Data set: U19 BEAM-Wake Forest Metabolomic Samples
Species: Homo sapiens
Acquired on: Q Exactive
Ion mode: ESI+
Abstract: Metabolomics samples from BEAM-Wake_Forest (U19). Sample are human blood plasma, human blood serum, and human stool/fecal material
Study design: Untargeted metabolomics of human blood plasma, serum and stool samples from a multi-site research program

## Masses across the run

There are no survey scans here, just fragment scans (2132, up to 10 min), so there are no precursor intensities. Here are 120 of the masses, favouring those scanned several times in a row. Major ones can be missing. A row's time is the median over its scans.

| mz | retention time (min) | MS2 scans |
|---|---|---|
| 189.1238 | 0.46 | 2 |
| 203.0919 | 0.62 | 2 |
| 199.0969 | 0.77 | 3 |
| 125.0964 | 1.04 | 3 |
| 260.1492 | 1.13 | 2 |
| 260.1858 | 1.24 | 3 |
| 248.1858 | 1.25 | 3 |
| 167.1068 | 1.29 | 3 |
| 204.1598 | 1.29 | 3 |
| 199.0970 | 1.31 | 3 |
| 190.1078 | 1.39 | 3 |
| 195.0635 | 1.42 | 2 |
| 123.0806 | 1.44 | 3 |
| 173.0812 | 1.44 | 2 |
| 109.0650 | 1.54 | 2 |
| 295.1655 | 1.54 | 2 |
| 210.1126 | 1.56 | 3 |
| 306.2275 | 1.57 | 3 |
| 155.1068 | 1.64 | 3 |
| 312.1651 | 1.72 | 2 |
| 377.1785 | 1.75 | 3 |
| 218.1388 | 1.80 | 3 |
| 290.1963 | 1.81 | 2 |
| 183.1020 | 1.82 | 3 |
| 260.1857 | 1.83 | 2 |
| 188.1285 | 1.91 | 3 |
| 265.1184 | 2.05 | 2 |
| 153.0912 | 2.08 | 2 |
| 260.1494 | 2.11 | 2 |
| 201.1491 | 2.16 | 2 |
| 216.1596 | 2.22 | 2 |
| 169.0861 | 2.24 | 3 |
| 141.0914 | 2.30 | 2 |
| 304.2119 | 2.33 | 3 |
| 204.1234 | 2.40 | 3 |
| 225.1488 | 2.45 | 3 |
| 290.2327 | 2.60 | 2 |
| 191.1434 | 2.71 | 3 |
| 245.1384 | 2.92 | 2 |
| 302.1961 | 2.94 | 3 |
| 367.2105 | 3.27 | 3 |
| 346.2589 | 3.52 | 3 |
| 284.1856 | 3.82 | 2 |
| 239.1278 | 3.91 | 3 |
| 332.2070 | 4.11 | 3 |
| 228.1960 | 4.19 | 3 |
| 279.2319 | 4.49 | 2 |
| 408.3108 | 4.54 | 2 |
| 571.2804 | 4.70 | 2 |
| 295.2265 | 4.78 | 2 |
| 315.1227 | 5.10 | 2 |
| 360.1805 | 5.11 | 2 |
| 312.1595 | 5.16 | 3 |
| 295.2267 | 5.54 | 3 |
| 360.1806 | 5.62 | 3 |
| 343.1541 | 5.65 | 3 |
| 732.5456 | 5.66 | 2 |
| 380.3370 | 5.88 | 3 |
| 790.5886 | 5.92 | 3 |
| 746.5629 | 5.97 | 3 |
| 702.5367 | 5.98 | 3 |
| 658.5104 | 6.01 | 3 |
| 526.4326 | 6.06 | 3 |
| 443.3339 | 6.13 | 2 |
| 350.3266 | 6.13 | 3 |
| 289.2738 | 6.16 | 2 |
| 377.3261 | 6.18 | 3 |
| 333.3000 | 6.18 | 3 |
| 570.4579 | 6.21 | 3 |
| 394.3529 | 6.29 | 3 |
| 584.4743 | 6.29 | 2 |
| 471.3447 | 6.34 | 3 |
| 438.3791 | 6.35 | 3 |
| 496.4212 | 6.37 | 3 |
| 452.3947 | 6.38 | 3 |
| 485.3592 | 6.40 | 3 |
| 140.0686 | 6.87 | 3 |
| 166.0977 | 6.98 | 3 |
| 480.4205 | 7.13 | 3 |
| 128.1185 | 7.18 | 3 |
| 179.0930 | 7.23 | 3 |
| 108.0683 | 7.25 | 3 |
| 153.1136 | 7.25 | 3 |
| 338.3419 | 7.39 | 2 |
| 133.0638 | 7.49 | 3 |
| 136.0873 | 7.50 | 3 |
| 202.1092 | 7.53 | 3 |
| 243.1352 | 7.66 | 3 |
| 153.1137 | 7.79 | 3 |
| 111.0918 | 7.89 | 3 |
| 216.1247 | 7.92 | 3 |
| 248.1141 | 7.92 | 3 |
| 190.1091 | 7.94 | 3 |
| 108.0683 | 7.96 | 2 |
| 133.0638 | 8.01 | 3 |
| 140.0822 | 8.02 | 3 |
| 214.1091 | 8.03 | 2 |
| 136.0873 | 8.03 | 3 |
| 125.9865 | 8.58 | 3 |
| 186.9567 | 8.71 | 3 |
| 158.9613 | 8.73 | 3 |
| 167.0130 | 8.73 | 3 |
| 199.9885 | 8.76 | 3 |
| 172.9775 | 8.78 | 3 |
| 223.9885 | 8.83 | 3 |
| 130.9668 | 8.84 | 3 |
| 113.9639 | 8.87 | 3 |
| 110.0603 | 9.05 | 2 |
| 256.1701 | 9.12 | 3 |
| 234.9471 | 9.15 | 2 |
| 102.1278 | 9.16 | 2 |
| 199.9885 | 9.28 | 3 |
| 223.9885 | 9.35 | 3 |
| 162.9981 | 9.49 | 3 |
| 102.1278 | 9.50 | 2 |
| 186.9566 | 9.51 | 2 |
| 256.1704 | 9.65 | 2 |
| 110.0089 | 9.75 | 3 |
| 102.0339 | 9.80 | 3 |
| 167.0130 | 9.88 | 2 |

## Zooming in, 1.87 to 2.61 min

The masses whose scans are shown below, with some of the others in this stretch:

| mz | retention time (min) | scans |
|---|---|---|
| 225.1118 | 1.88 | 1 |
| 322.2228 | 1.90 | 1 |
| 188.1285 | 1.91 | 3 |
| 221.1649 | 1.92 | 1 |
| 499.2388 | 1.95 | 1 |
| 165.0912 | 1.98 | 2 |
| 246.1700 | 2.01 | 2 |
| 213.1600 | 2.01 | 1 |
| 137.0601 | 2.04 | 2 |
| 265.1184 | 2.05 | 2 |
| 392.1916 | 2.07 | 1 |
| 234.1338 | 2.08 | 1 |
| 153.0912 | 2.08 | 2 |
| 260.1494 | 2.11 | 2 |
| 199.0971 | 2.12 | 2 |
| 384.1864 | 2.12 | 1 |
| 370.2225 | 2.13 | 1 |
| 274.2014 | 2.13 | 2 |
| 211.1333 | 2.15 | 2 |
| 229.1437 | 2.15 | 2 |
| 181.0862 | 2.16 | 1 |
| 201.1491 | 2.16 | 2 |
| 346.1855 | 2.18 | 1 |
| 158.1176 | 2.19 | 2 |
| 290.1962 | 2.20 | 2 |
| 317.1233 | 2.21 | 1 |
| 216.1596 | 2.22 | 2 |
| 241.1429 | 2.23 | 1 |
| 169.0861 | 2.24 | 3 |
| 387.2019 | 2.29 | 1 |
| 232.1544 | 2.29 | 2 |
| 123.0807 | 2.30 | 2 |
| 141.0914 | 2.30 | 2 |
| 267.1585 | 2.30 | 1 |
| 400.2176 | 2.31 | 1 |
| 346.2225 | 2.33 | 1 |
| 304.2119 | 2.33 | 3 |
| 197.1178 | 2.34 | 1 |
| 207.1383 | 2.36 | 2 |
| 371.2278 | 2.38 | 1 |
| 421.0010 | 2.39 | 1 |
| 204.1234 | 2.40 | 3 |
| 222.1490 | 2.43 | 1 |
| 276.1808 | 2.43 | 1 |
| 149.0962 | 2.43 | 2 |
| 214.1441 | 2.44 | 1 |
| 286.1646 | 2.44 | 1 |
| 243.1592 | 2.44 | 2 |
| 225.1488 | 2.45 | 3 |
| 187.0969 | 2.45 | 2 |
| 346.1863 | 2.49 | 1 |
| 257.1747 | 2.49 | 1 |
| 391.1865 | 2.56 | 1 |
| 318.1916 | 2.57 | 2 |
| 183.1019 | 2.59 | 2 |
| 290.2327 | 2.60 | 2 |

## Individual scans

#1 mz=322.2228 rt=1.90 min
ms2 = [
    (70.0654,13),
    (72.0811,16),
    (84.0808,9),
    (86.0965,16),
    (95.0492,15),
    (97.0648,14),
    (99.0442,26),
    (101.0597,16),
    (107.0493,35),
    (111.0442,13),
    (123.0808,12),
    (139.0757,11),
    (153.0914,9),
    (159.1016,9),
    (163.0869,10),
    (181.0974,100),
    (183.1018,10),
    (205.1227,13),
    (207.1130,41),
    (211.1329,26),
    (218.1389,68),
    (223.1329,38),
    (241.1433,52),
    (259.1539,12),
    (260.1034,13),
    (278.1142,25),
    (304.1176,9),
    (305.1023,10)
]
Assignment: Fragments with one fitting formula: 159.1016 C8H15O3+, 111.0442 C6H7O2+, 107.0493 C7H7O+, 101.0597 C5H9O2+, 99.0442 C5H7O2+, 97.0648 C6H9O+, 95.0492 C6H7O+, 86.0965 C5H12N+, 84.0808 C5H10N+, 72.0811 C4H10N+, 70.0654 C4H8N+. Commonly read as 86.0965 (leucine or isoleucine immonium), though other structures fit.

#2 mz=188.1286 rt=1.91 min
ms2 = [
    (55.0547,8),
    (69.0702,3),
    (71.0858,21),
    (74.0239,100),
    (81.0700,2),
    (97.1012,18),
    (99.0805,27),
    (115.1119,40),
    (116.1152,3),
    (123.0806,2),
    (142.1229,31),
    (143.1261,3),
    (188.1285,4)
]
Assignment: Likely 2-amino-4-oxononanoic acid, CCCCCC(=O)CC(N)C(=O)O (C9H17NO3, [M+H]+).
Candidates for C9H17NO3 [M+H]+, with the chance of each: 2-amino-4-oxononanoic acid, CCCCCC(=O)CC(N)C(=O)O (0.70); something else (0.30)
Fragment ions: 55.0547 C4H7+; 71.0858 C5H11+ (piece *CCCCC); 74.0239 C2H4NO2+; 97.1012 C7H13+ (loss of C2H5NO3); 99.0805 C6H11O+ (piece *C(=O)CCCCC); 115.1119 C7H15O+ (piece *CC(=O)CCCCC); 142.1229 C8H16NO+ (loss of CH2O2); 188.1285 precursor

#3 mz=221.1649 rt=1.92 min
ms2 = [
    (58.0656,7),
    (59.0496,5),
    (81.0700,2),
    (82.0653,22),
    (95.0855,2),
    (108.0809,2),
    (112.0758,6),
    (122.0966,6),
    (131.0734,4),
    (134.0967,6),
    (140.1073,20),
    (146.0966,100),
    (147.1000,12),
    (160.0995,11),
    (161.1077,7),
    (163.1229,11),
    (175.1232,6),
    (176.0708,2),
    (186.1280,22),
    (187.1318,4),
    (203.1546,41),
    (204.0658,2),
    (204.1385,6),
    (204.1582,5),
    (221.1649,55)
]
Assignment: C13H21N2O+; most likely C13H20N2O as [M+H]+. No structure assigned.
Fragment ions: 58.0656 C3H8N+; 59.0496 C3H7O+; 82.0653 C5H8N+; 112.0758 C6H10NO+; 122.0966 C8H12N+ (loss of C5H9NO); 134.0967 C9H12N+ (loss of C4H9NO); 140.1073 C8H14NO+ (loss of C5H7N); 146.0966 C10H12N+ (loss of C3H9NO); 160.0995 C10H12N2+•; 161.1077 C10H13N2+ (loss of C3H8O); 163.1229 C10H15N2+ (loss of C3H6O); 175.1232 C11H15N2+ (loss of C2H6O); 186.1280 C13H16N+ (loss of H2O + NH3); 203.1546 C13H19N2+ (loss of H2O); 204.1385 C13H18NO+ (loss of NH3); 221.1649 precursor

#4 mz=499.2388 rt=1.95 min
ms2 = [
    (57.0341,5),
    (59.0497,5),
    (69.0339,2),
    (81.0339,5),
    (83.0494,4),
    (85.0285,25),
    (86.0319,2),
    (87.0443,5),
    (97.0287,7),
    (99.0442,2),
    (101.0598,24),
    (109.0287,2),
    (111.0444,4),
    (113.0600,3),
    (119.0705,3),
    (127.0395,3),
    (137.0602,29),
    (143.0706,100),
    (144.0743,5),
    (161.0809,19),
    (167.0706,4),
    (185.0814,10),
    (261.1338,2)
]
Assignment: Composition C21H39O13+; not identified further.
Fragment ions: 57.0341 C3H5O+; 59.0497 C3H7O+; 81.0339 C5H5O+; 85.0285 C4H5O2+; 87.0443 C4H7O2+; 97.0287 C5H5O2+; 101.0598 C5H9O2+; 137.0602 C8H9O2+; 143.0706 C7H11O3+; 161.0809 C7H13O4+; 167.0706 C9H11O3+; 185.0814 C9H13O4+

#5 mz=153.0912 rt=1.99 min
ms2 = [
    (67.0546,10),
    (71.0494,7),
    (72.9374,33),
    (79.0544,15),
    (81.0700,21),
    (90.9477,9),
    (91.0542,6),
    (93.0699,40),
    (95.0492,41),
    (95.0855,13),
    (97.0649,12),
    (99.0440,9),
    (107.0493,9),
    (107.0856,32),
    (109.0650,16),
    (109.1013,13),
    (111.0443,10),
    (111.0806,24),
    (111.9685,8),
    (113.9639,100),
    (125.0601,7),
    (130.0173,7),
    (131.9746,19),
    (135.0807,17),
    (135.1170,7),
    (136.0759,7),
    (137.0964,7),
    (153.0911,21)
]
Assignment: C9H13O2+; most likely C9H12O2 as [M+H]+. No structure assigned.
Fragment ions: 67.0546 C5H7+ (loss of C4H6O2); 71.0494 C4H7O+ (loss of C5H6O); 79.0544 C6H7+ (loss of C3H6O2); 81.0700 C6H9+ (loss of C3H4O2); 91.0542 C7H7+ (loss of C2H6O2); 93.0699 C7H9+ (loss of C2H4O2); 95.0492 C6H7O+ (loss of C3H6O); 95.0855 C7H11+ (loss of C2H2O2); 97.0649 C6H9O+ (loss of C3H4O); 99.0440 C5H7O2+ (loss of C4H6); 107.0493 C7H7O+ (loss of C2H6O); 107.0856 C8H11+ (loss of CH2O2); 109.0650 C7H9O+ (loss of C2H4O); 109.1013 C8H13+ (loss of CO2); 111.0443 C6H7O2+ (loss of C3H6); 111.0806 C7H11O+ (loss of C2H2O); 125.0601 C7H9O2+ (loss of C2H4); 135.0807 C9H11O+ (loss of H2O); 153.0911 precursor

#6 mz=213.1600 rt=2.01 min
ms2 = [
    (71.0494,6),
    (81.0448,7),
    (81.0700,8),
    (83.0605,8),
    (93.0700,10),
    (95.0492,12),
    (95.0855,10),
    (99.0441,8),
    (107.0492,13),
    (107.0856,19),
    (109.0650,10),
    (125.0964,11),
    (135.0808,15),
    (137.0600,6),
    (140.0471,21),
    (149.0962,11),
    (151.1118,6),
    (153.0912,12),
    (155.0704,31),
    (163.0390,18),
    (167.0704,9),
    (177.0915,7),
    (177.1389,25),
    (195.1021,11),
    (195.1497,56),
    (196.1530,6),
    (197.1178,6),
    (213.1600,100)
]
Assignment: C11H21N2O2+; most likely C11H20N2O2 as [M+H]+. No structure assigned.
Fragment ions: 71.0494 C4H7O+; 81.0448 C4H5N2+; 81.0700 C6H9+; 83.0605 C4H7N2+; 93.0700 C7H9+; 95.0492 C6H7O+; 95.0855 C7H11+; 99.0441 C5H7O2+; 107.0492 C7H7O+; 107.0856 C8H11+; 109.0650 C7H9O+; 125.0964 C8H13O+ (loss of C3H8N2O); 135.0808 C9H11O+; 149.0962 C10H13O+; 151.1118 C10H15O+ (loss of CH6N2O); 153.0912 C9H13O2+ (loss of C2H8N2); 177.1389 C11H17N2+ (loss of 2 H2O); 195.1497 C11H19N2O+ (loss of H2O); 213.1600 precursor

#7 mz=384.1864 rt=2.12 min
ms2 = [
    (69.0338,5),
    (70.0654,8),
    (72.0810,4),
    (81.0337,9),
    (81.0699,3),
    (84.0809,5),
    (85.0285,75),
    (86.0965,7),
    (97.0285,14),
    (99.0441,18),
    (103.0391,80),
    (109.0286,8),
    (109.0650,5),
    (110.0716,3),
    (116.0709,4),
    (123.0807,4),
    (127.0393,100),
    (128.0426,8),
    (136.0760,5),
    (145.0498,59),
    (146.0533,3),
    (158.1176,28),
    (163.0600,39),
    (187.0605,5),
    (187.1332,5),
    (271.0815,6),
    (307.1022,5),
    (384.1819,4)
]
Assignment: Composition C15H30NO10+; not identified further.
Fragment ions: 69.0338 C4H5O+; 81.0337 C5H5O+; 85.0285 C4H5O2+; 97.0285 C5H5O2+; 99.0441 C5H7O2+; 103.0391 C4H7O3+; 109.0286 C6H5O2+; 109.0650 C7H9O+; 127.0393 C6H7O3+; 145.0498 C6H9O4+; 158.1176 C8H16NO2+; 163.0600 C6H11O5+; 187.0605 C8H11O5+; 187.1332 C10H19O3+; 271.0815 C12H15O7+; 307.1022 C12H19O9+

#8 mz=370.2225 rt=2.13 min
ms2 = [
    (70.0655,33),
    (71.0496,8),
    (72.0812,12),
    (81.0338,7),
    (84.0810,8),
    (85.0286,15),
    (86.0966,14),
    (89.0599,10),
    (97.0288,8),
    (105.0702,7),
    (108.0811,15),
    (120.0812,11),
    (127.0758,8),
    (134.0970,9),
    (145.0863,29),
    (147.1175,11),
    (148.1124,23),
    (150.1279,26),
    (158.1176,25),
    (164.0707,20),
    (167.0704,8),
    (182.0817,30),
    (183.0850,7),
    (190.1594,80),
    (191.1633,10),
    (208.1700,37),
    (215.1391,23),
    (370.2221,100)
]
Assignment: Composition C19H32NO6+; not identified further.
Fragment ions: 70.0655 C4H8N+; 71.0496 C4H7O+; 72.0812 C4H10N+; 81.0338 C5H5O+; 84.0810 C5H10N+; 85.0286 C4H5O2+; 86.0966 C5H12N+; 89.0599 C4H9O2+; 97.0288 C5H5O2+; 105.0702 C8H9+; 108.0811 C7H10N+; 120.0812 C8H10N+; 127.0758 C7H11O2+; 134.0970 C9H12N+; 145.0863 C7H13O3+; 147.1175 C11H15+; 148.1124 C10H14N+; 150.1279 C10H16N+; 158.1176 C8H16NO2+; 164.0707 C9H10NO2+; 167.0704 C9H11O3+; 182.0817 C9H12NO3+; 190.1594 C13H20N+; 208.1700 C13H22NO+; 370.2221 precursor

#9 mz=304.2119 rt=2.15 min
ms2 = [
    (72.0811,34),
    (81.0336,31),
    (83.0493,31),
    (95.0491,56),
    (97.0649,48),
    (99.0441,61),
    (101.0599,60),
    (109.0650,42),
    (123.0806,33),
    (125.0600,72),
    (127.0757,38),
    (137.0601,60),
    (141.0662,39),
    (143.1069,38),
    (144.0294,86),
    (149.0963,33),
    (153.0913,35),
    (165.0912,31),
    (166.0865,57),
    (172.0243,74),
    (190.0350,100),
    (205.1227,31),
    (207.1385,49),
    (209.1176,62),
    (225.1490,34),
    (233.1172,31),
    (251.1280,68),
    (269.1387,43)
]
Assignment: Composition C15H30NO5+; not identified further. A better scan would help confirm this.
Fragment ions: 72.0811 C4H10N+; 81.0336 C5H5O+; 83.0493 C5H7O+; 95.0491 C6H7O+; 97.0649 C6H9O+; 99.0441 C5H7O2+; 101.0599 C5H9O2+; 109.0650 C7H9O+; 123.0806 C8H11O+; 125.0600 C7H9O2+; 127.0757 C7H11O2+; 137.0601 C8H9O2+; 143.1069 C8H15O2+; 144.0294 C5H6NO4+; 149.0963 C10H13O+; 153.0913 C9H13O2+; 165.0912 C10H13O2+; 166.0865 C9H12NO2+; 205.1227 C13H17O2+; 207.1385 C13H19O2+; 209.1176 C12H17O3+; 225.1490 C13H21O3+

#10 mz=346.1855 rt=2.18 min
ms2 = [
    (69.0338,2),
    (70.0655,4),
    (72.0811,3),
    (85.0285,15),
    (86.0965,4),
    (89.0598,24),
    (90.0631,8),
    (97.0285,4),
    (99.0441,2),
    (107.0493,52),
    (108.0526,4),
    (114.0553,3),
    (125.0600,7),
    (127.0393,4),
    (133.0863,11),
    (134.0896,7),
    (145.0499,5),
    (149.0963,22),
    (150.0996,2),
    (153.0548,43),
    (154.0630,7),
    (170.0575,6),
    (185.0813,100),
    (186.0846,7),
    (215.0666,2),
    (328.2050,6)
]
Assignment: [M+NH4]+ of C16H24O7; probably CC(O)CCc1ccc(OC2OC(CO)C(O)C(O)C2O)cc1 or a near isomer.
Fragment ions: 85.0285 C4H5O2+; 89.0598 C4H9O2+; 97.0285 C5H5O2+; 107.0493 C7H7O+; 125.0600 C7H9O2+; 127.0393 C6H7O3+; 133.0863 C6H13O3+; 145.0499 C6H9O4+; 149.0963 C10H13O+; 153.0548 C8H9O3+; 185.0813 C9H13O4+

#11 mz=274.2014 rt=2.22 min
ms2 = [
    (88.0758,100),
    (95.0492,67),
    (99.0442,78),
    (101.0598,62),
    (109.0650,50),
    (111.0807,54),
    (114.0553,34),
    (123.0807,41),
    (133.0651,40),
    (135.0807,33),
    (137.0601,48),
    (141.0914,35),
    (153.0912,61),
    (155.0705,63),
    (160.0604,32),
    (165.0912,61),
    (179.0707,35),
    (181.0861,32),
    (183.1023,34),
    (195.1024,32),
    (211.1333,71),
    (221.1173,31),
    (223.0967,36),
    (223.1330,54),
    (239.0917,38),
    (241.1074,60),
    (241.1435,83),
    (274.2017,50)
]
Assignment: Tentative composition C14H28NO4+. A better scan would help confirm this.
Fragment ions: 88.0758 C4H10NO+; 95.0492 C6H7O+; 99.0442 C5H7O2+; 101.0598 C5H9O2+; 109.0650 C7H9O+; 111.0807 C7H11O+; 114.0553 C5H8NO2+; 123.0807 C8H11O+; 133.0651 C9H9O+; 135.0807 C9H11O+; 137.0601 C8H9O2+; 141.0914 C8H13O2+; 160.0604 C6H10NO4+; 211.1333 C12H19O3+; 274.2017 precursor

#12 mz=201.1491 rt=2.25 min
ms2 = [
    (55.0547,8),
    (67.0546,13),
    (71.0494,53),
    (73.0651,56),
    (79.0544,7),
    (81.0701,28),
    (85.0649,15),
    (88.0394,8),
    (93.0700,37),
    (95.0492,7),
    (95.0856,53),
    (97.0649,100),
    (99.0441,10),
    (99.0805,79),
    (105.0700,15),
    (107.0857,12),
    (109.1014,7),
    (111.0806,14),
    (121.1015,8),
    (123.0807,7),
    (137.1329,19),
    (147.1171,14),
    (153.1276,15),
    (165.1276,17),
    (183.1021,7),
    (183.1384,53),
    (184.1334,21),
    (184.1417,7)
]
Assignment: C11H21O3+; most likely C11H20O3 as [M+H]+. No structure assigned.
Fragment ions: 55.0547 C4H7+; 67.0546 C5H7+; 71.0494 C4H7O+; 73.0651 C4H9O+; 79.0544 C6H7+; 81.0701 C6H9+; 85.0649 C5H9O+; 93.0700 C7H9+; 95.0492 C6H7O+; 95.0856 C7H11+; 97.0649 C6H9O+; 99.0441 C5H7O2+; 99.0805 C6H11O+; 105.0700 C8H9+; 107.0857 C8H11+; 109.1014 C8H13+ (loss of C3H8O3); 111.0806 C7H11O+ (loss of C4H10O2); 121.1015 C9H13+; 123.0807 C8H11O+; 137.1329 C10H17+ (loss of CH2O2 + H2O); 147.1171 C11H15+ (loss of 3 H2O); 153.1276 C10H17O+ (loss of CH4O2); 165.1276 C11H17O+ (loss of 2 H2O); 183.1384 C11H19O2+ (loss of H2O)

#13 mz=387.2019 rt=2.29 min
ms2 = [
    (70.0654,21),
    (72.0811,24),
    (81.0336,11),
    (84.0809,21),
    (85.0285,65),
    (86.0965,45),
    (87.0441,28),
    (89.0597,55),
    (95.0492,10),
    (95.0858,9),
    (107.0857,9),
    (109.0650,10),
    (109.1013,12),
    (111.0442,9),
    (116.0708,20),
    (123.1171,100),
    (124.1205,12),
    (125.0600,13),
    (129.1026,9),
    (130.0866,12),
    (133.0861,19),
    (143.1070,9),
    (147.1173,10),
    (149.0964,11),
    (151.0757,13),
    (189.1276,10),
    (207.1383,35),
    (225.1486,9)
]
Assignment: Losses from the precursor: C6H12O6 to 207.1383. Fragments with one fitting formula: 151.0757 C9H11O2+, 149.0964 C10H13O+, 147.1173 C11H15+, 143.1070 C8H15O2+, 133.0861 C6H13O3+, 130.0866 C6H12NO2+, 129.1026 C6H13N2O+, 125.0600 C7H9O2+, 123.1171 C9H15+, 116.0708 C5H10NO2+, 111.0442 C6H7O2+, 109.1013 C8H13+, 109.0650 C7H9O+, 107.0857 C8H11+, 95.0858 C7H11+, 95.0492 C6H7O+, 89.0597 C4H9O2+, 87.0441 C4H7O2+, 86.0965 C5H12N+, 85.0285 C4H5O2+, 84.0809 C5H10N+, 81.0336 C5H5O+, 72.0811 C4H10N+, 70.0654 C4H8N+. Commonly read as 133.0861 (polyethylene glycol unit), 89.0597 (polyethylene glycol unit), 86.0965 (leucine or isoleucine immonium), though other structures fit.

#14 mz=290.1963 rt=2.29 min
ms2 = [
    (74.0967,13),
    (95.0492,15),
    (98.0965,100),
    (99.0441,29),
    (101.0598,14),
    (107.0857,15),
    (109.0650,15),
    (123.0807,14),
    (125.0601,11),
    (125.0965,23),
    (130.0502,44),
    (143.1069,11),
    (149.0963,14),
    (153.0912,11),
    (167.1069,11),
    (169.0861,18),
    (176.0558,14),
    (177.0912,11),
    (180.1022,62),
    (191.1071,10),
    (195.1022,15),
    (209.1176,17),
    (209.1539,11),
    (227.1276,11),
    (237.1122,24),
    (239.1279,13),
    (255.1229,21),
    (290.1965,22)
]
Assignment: Tentative composition C14H28NO5+. A better scan would help confirm this.
Fragment ions: 74.0967 C4H12N+; 95.0492 C6H7O+; 98.0965 C6H12N+; 99.0441 C5H7O2+; 101.0598 C5H9O2+; 107.0857 C8H11+; 109.0650 C7H9O+; 123.0807 C8H11O+; 125.0601 C7H9O2+; 125.0965 C8H13O+; 130.0502 C5H8NO3+; 143.1069 C8H15O2+; 149.0963 C10H13O+; 153.0912 C9H13O2+; 176.0558 C6H10NO5+; 177.0912 C11H13O2+; 191.1071 C12H15O2+; 195.1022 C11H15O3+; 209.1176 C12H17O3+; 209.1539 C13H21O2+; 227.1276 C12H19O4+; 290.1965 precursor

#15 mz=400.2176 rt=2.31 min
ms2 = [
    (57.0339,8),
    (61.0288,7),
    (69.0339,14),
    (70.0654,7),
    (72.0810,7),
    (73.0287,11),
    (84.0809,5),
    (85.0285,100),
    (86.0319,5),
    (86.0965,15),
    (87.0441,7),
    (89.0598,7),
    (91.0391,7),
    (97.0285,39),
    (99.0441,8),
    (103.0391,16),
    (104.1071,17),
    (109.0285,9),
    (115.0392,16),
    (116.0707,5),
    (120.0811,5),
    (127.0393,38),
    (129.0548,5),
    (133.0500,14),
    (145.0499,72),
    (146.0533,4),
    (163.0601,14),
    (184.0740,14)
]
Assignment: C16H34NO10+; most likely C16H30O10 as [M+NH4]+. No structure assigned. Class: Fatty Acyls.
Candidates for C16H30O10 [M+NH4]+, with the chance of each: CC(C)CCOC1OC(COC2OCC(O)C(O)C2O)C(O)C(O)C1O (0.10); CCCCCOC1OC(COC2OCC(O)C(O)C2O)C(O)C(O)C1O (in silico) (0.08); something else (0.82)
Fragment ions: 57.0339 C3H5O+; 61.0288 C2H5O2+; 69.0339 C4H5O+; 73.0287 C3H5O2+; 85.0285 C4H5O2+; 87.0441 C4H7O2+; 89.0598 C4H9O2+; 91.0391 C3H7O3+; 97.0285 C5H5O2+; 99.0441 C5H7O2+; 103.0391 C4H7O3+; 109.0285 C6H5O2+; 115.0392 C5H7O3+; 127.0393 C6H7O3+; 129.0548 C6H9O3+; 133.0500 C5H9O4+; 145.0499 C6H9O4+; 163.0601 C6H11O5+

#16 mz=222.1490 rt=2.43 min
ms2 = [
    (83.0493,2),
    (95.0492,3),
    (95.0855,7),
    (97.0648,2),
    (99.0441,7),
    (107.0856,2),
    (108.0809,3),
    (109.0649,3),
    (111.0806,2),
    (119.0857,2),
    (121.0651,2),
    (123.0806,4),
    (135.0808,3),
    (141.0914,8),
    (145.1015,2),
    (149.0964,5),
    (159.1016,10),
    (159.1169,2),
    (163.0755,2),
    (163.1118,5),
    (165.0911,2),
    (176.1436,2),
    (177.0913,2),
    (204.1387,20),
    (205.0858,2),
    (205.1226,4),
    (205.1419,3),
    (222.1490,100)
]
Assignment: Composition C13H20NO2+; not identified further.
Fragment ions: 83.0493 C5H7O+; 95.0492 C6H7O+; 95.0855 C7H11+; 97.0648 C6H9O+; 99.0441 C5H7O2+; 107.0856 C8H11+; 108.0809 C7H10N+; 109.0649 C7H9O+; 111.0806 C7H11O+; 119.0857 C9H11+; 121.0651 C8H9O+; 123.0806 C8H11O+ (loss of C5H9NO); 135.0808 C9H11O+ (loss of C4H9NO); 141.0914 C8H13O2+ (loss of C5H7N); 145.1015 C11H13+ (loss of C2H7NO2); 149.0964 C10H13O+ (loss of C3H7NO); 159.1169 C12H15+ (loss of CH5NO2); 163.0755 C10H11O2+ (loss of C3H9N); 163.1118 C11H15O+ (loss of C2H5NO); 165.0911 C10H13O2+ (loss of C3H7N); 176.1436 C12H18N+ (loss of CH2O2); 177.0913 C11H13O2+ (loss of C2H7N); 204.1387 C13H18NO+ (loss of H2O); 205.1226 C13H17O2+ (loss of NH3); 222.1490 precursor

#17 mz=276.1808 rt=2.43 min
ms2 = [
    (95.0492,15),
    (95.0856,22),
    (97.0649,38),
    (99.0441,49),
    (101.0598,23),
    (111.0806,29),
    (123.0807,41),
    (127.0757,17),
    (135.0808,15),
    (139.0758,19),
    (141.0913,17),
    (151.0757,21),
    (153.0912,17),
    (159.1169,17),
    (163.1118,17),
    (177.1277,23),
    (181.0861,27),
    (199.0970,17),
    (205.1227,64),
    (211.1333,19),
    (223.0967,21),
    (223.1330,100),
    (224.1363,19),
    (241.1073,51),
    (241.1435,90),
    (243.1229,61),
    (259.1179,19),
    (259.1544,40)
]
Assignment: C13H26NO5+; most likely C13H22O5 as [M+NH4]+. No structure assigned.
Fragment ions: 95.0492 C6H7O+; 95.0856 C7H11+; 97.0649 C6H9O+; 99.0441 C5H7O2+; 101.0598 C5H9O2+; 111.0806 C7H11O+; 123.0807 C8H11O+; 127.0757 C7H11O2+; 135.0808 C9H11O+; 139.0758 C8H11O2+; 141.0913 C8H13O2+; 151.0757 C9H11O2+; 159.1169 C12H15+; 163.1118 C11H15O+; 177.1277 C12H17O+; 181.0861 C10H13O3+; 199.0970 C10H15O4+; 205.1227 C13H17O2+; 211.1333 C12H19O3+; 223.1330 C13H19O3+ (loss of 2 H2O + NH3); 241.1435 C13H21O4+ (loss of H2O + NH3); 259.1544 C13H23O5+ (loss of NH3)

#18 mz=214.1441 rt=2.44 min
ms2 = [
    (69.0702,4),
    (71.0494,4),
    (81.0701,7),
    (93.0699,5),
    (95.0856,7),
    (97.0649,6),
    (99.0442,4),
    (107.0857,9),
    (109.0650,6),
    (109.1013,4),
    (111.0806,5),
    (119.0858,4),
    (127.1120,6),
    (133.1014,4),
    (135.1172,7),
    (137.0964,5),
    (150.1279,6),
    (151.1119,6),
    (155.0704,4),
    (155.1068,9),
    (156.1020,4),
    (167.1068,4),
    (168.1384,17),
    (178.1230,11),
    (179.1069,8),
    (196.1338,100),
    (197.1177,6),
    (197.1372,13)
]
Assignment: C11H20NO3+; most likely C11H19NO3 as [M+H]+. No structure assigned.
Fragment ions: 81.0701 C6H9+; 93.0699 C7H9+; 95.0856 C7H11+; 97.0649 C6H9O+; 99.0442 C5H7O2+; 107.0857 C8H11+; 109.0650 C7H9O+; 109.1013 C8H13+; 111.0806 C7H11O+; 127.1120 C8H15O+ (loss of C3H5NO2); 133.1014 C10H13+; 135.1172 C10H15+ (loss of CH5NO3); 137.0964 C9H13O+ (loss of C2H7NO2); 150.1279 C10H16N+ (loss of CH2O2 + H2O); 151.1119 C10H15O+ (loss of CH5NO2); 155.1068 C9H15O2+ (loss of C2H5NO); 168.1384 C10H18NO+ (loss of CH2O2); 178.1230 C11H16NO+ (loss of 2 H2O); 179.1069 C11H15O2+ (loss of H2O + NH3); 196.1338 C11H18NO2+ (loss of H2O); 197.1177 C11H17O3+ (loss of NH3)

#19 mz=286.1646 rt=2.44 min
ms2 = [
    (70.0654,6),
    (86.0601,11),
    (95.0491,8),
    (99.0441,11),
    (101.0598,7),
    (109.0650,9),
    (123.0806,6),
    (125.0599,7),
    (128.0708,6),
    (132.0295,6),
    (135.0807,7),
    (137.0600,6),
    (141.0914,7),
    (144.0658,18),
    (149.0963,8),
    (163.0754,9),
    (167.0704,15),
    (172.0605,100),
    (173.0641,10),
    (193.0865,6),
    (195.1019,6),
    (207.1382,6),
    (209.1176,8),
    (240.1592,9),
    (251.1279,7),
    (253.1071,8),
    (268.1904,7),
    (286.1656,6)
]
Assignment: Composition C14H24NO5+; not identified further.
Fragment ions: 70.0654 C4H8N+; 86.0601 C4H8NO+; 95.0491 C6H7O+; 99.0441 C5H7O2+; 101.0598 C5H9O2+; 109.0650 C7H9O+; 123.0806 C8H11O+; 125.0599 C7H9O2+; 128.0708 C6H10NO2+; 132.0295 C4H6NO4+; 135.0807 C9H11O+; 137.0600 C8H9O2+; 141.0914 C8H13O2+; 144.0658 C6H10NO3+; 149.0963 C10H13O+; 167.0704 C9H11O3+; 172.0605 C7H10NO4+; 193.0865 C11H13O3+; 195.1019 C11H15O3+ (loss of C3H9NO2); 207.1382 C13H19O2+ (loss of CH5NO3); 209.1176 C12H17O3+ (loss of C2H7NO2); 240.1592 C13H22NO3+ (loss of CH2O2); 251.1279 C14H19O4+ (loss of H2O + NH3); 286.1656 precursor

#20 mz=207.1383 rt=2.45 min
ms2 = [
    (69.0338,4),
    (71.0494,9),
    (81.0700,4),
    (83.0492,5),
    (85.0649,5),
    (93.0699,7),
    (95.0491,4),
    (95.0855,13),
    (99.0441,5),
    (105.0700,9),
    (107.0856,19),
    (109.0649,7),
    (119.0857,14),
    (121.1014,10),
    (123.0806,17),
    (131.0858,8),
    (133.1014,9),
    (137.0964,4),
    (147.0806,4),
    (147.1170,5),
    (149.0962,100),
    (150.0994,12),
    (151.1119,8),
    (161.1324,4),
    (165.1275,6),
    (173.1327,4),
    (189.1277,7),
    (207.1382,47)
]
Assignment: Composition C13H19O2+; not identified further.
Fragment ions: 69.0338 C4H5O+; 71.0494 C4H7O+; 83.0492 C5H7O+; 85.0649 C5H9O+; 93.0699 C7H9+; 95.0855 C7H11+; 99.0441 C5H7O2+; 105.0700 C8H9+; 107.0856 C8H11+; 109.0649 C7H9O+ (loss of C6H10O); 119.0857 C9H11+ (loss of C4H8O2); 121.1014 C9H13+ (loss of C4H6O2); 123.0806 C8H11O+ (loss of C5H8O); 131.0858 C10H11+ (loss of C3H8O2); 133.1014 C10H13+ (loss of C3H6O2); 147.1170 C11H15+ (loss of C2H4O2); 149.0962 C10H13O+ (loss of C3H6O); 151.1119 C10H15O+ (loss of C3H4O); 161.1324 C12H17+ (loss of CH2O2); 165.1275 C11H17O+ (loss of C2H2O); 189.1277 C13H17O+ (loss of H2O); 207.1382 precursor

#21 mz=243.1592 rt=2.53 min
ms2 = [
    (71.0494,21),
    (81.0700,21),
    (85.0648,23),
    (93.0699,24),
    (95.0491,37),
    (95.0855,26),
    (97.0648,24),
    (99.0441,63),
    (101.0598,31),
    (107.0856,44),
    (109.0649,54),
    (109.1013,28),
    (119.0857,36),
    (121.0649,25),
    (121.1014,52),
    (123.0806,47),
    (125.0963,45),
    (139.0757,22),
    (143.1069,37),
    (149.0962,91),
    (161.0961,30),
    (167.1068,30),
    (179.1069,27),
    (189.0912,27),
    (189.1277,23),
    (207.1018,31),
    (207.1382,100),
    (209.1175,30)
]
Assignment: Formula only (level 4): ion C13H23O4+; adduct uncertain.
Fragment ions: 71.0494 C4H7O+; 81.0700 C6H9+; 85.0648 C5H9O+; 93.0699 C7H9+; 95.0491 C6H7O+; 95.0855 C7H11+; 97.0648 C6H9O+; 99.0441 C5H7O2+; 101.0598 C5H9O2+; 107.0856 C8H11+; 109.0649 C7H9O+; 109.1013 C8H13+; 119.0857 C9H11+; 121.0649 C8H9O+; 121.1014 C9H13+; 123.0806 C8H11O+; 125.0963 C8H13O+; 139.0757 C8H11O2+; 143.1069 C8H15O2+; 149.0962 C10H13O+; 161.0961 C11H13O+; 167.1068 C10H15O2+ (loss of C3H8O2); 179.1069 C11H15O2+; 189.1277 C13H17O+ (loss of 3 H2O); 207.1382 C13H19O2+ (loss of 2 H2O); 209.1175 C12H17O3+

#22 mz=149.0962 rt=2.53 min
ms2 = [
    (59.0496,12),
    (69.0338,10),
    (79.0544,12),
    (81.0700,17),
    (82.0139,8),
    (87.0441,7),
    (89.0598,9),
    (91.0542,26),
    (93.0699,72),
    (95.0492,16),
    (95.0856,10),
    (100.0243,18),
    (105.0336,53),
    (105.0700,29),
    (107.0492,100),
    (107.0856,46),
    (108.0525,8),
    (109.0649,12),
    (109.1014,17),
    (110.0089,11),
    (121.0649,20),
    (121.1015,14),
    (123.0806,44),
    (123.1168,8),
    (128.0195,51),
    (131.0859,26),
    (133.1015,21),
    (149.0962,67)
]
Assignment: Composition C10H13O+; not identified further.
Fragment ions: 59.0496 C3H7O+ (loss of C7H6); 69.0338 C4H5O+ (loss of C6H8); 79.0544 C6H7+ (loss of C4H6O); 81.0700 C6H9+ (loss of C4H4O); 91.0542 C7H7+ (loss of C3H6O); 93.0699 C7H9+ (loss of C3H4O); 95.0492 C6H7O+ (loss of C4H6); 95.0856 C7H11+ (loss of C3H2O); 105.0336 C7H5O+ (loss of C3H8); 105.0700 C8H9+ (loss of C2H4O); 107.0492 C7H7O+ (loss of C3H6); 107.0856 C8H11+ (loss of C2H2O); 109.0649 C7H9O+ (loss of C3H4); 121.0649 C8H9O+ (loss of C2H4); 121.1015 C9H13+ (loss of CO); 123.0806 C8H11O+ (loss of C2H2); 131.0859 C10H11+ (loss of H2O); 149.0962 precursor

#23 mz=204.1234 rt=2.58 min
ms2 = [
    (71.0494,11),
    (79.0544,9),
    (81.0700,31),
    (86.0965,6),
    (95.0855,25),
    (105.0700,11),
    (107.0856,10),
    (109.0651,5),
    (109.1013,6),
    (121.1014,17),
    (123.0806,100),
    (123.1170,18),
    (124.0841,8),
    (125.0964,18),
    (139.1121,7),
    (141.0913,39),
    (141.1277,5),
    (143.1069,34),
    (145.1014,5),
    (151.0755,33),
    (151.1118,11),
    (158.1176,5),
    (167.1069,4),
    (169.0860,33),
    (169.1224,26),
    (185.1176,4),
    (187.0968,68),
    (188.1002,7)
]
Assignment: Composition C9H18NO4+; not identified further.
Fragment ions: 71.0494 C4H7O+; 79.0544 C6H7+; 81.0700 C6H9+; 95.0855 C7H11+; 105.0700 C8H9+; 107.0856 C8H11+; 109.0651 C7H9O+; 109.1013 C8H13+ (loss of CH5NO4); 123.0806 C8H11O+; 125.0964 C8H13O+ (loss of CH5NO3); 141.0913 C8H13O2+ (loss of CH5NO2); 143.1069 C8H15O2+ (loss of CH3NO2); 151.0755 C9H11O2+ (loss of 2 H2O + NH3); 158.1176 C8H16NO2+ (loss of CH2O2); 169.0860 C9H13O3+ (loss of H2O + NH3); 187.0968 C9H15O4+ (loss of NH3)

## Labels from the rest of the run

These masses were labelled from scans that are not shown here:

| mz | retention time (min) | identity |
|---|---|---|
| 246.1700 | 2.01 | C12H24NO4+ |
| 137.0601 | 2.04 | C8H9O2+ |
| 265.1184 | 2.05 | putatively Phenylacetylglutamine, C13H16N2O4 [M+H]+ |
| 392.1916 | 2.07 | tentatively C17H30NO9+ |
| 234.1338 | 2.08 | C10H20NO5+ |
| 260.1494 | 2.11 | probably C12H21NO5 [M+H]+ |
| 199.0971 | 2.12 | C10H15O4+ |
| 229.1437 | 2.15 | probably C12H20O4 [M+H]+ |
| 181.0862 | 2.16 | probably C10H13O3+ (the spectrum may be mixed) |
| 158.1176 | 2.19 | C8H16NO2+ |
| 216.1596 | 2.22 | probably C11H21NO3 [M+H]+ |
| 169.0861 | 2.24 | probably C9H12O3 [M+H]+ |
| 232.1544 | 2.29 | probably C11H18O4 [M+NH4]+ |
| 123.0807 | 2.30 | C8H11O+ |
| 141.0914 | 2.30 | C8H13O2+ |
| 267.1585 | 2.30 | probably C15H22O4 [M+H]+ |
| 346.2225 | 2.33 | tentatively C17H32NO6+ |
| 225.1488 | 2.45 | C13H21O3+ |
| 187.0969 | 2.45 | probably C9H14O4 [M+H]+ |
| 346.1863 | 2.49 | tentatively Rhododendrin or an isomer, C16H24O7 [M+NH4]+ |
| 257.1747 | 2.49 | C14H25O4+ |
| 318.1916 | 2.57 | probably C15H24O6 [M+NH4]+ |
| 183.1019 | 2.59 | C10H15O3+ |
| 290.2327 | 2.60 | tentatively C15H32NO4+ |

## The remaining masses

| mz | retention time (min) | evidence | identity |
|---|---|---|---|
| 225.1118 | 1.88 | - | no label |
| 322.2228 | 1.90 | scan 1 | no label |
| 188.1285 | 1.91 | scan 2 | likely 2-amino-4-oxononanoic acid, C9H17NO3 [M+H]+ |
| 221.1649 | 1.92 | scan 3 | probably C13H20N2O [M+H]+ |
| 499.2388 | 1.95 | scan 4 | C21H39O13+ |
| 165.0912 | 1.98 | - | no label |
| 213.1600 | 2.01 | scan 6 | probably C11H20N2O2 [M+H]+ |
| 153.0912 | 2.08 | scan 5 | probably C9H12O2 [M+H]+ |
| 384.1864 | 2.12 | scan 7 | C15H30NO10+ |
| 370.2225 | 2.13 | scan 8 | C19H32NO6+ |
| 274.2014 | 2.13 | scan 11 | tentatively C14H28NO4+ |
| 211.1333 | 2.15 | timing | probably [M+H-H2O]+ of the molecule that gives 229.1437 (C12H20O4) |
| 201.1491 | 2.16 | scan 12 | probably C11H20O3 [M+H]+ |
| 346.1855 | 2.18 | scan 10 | likely CC(O)CCc1ccc(OC2OC(CO)C(O)C(O)C2O)cc1 or an isomer, C16H24O7 [M+NH4]+ |
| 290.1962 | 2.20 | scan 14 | tentatively C14H28NO5+ |
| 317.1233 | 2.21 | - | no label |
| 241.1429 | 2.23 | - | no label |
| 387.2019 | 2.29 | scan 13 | no label |
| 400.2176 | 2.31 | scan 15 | probably C16H30O10 [M+NH4]+ |
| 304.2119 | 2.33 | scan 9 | probably C15H30NO5+ |
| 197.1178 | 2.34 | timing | probably [M+H-H2O]+ of the molecule that gives 232.1544 (C11H18O4) |
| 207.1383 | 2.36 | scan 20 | C13H19O2+ |
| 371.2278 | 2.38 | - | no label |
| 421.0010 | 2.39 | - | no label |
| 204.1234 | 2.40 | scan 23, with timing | probably [M+NH4]+ of the molecule that gives 187.0969 (C9H14O4) |
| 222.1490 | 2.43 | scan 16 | C13H20NO2+ |
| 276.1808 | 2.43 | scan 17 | probably C13H22O5 [M+NH4]+ |
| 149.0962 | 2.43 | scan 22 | C10H13O+ |
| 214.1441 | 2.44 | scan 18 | probably C11H19NO3 [M+H]+ |
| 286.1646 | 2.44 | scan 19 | C14H24NO5+ |
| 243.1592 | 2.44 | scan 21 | C13H23O4+ |
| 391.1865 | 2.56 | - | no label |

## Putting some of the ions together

- At 2.15 min, 2 masses probably come from one molecule, C12H20O4: 229.1437 [M+H]+ and 211.1333 [M+H-H2O]+.
- At 2.29 min, 2 masses probably come from one molecule, C11H18O4: 232.1544 [M+NH4]+ and 197.1178 [M+H-H2O]+.
- At 2.45 min, 2 masses probably come from one molecule, C9H14O4: 187.0969 [M+H]+ and 204.1234 [M+NH4]+.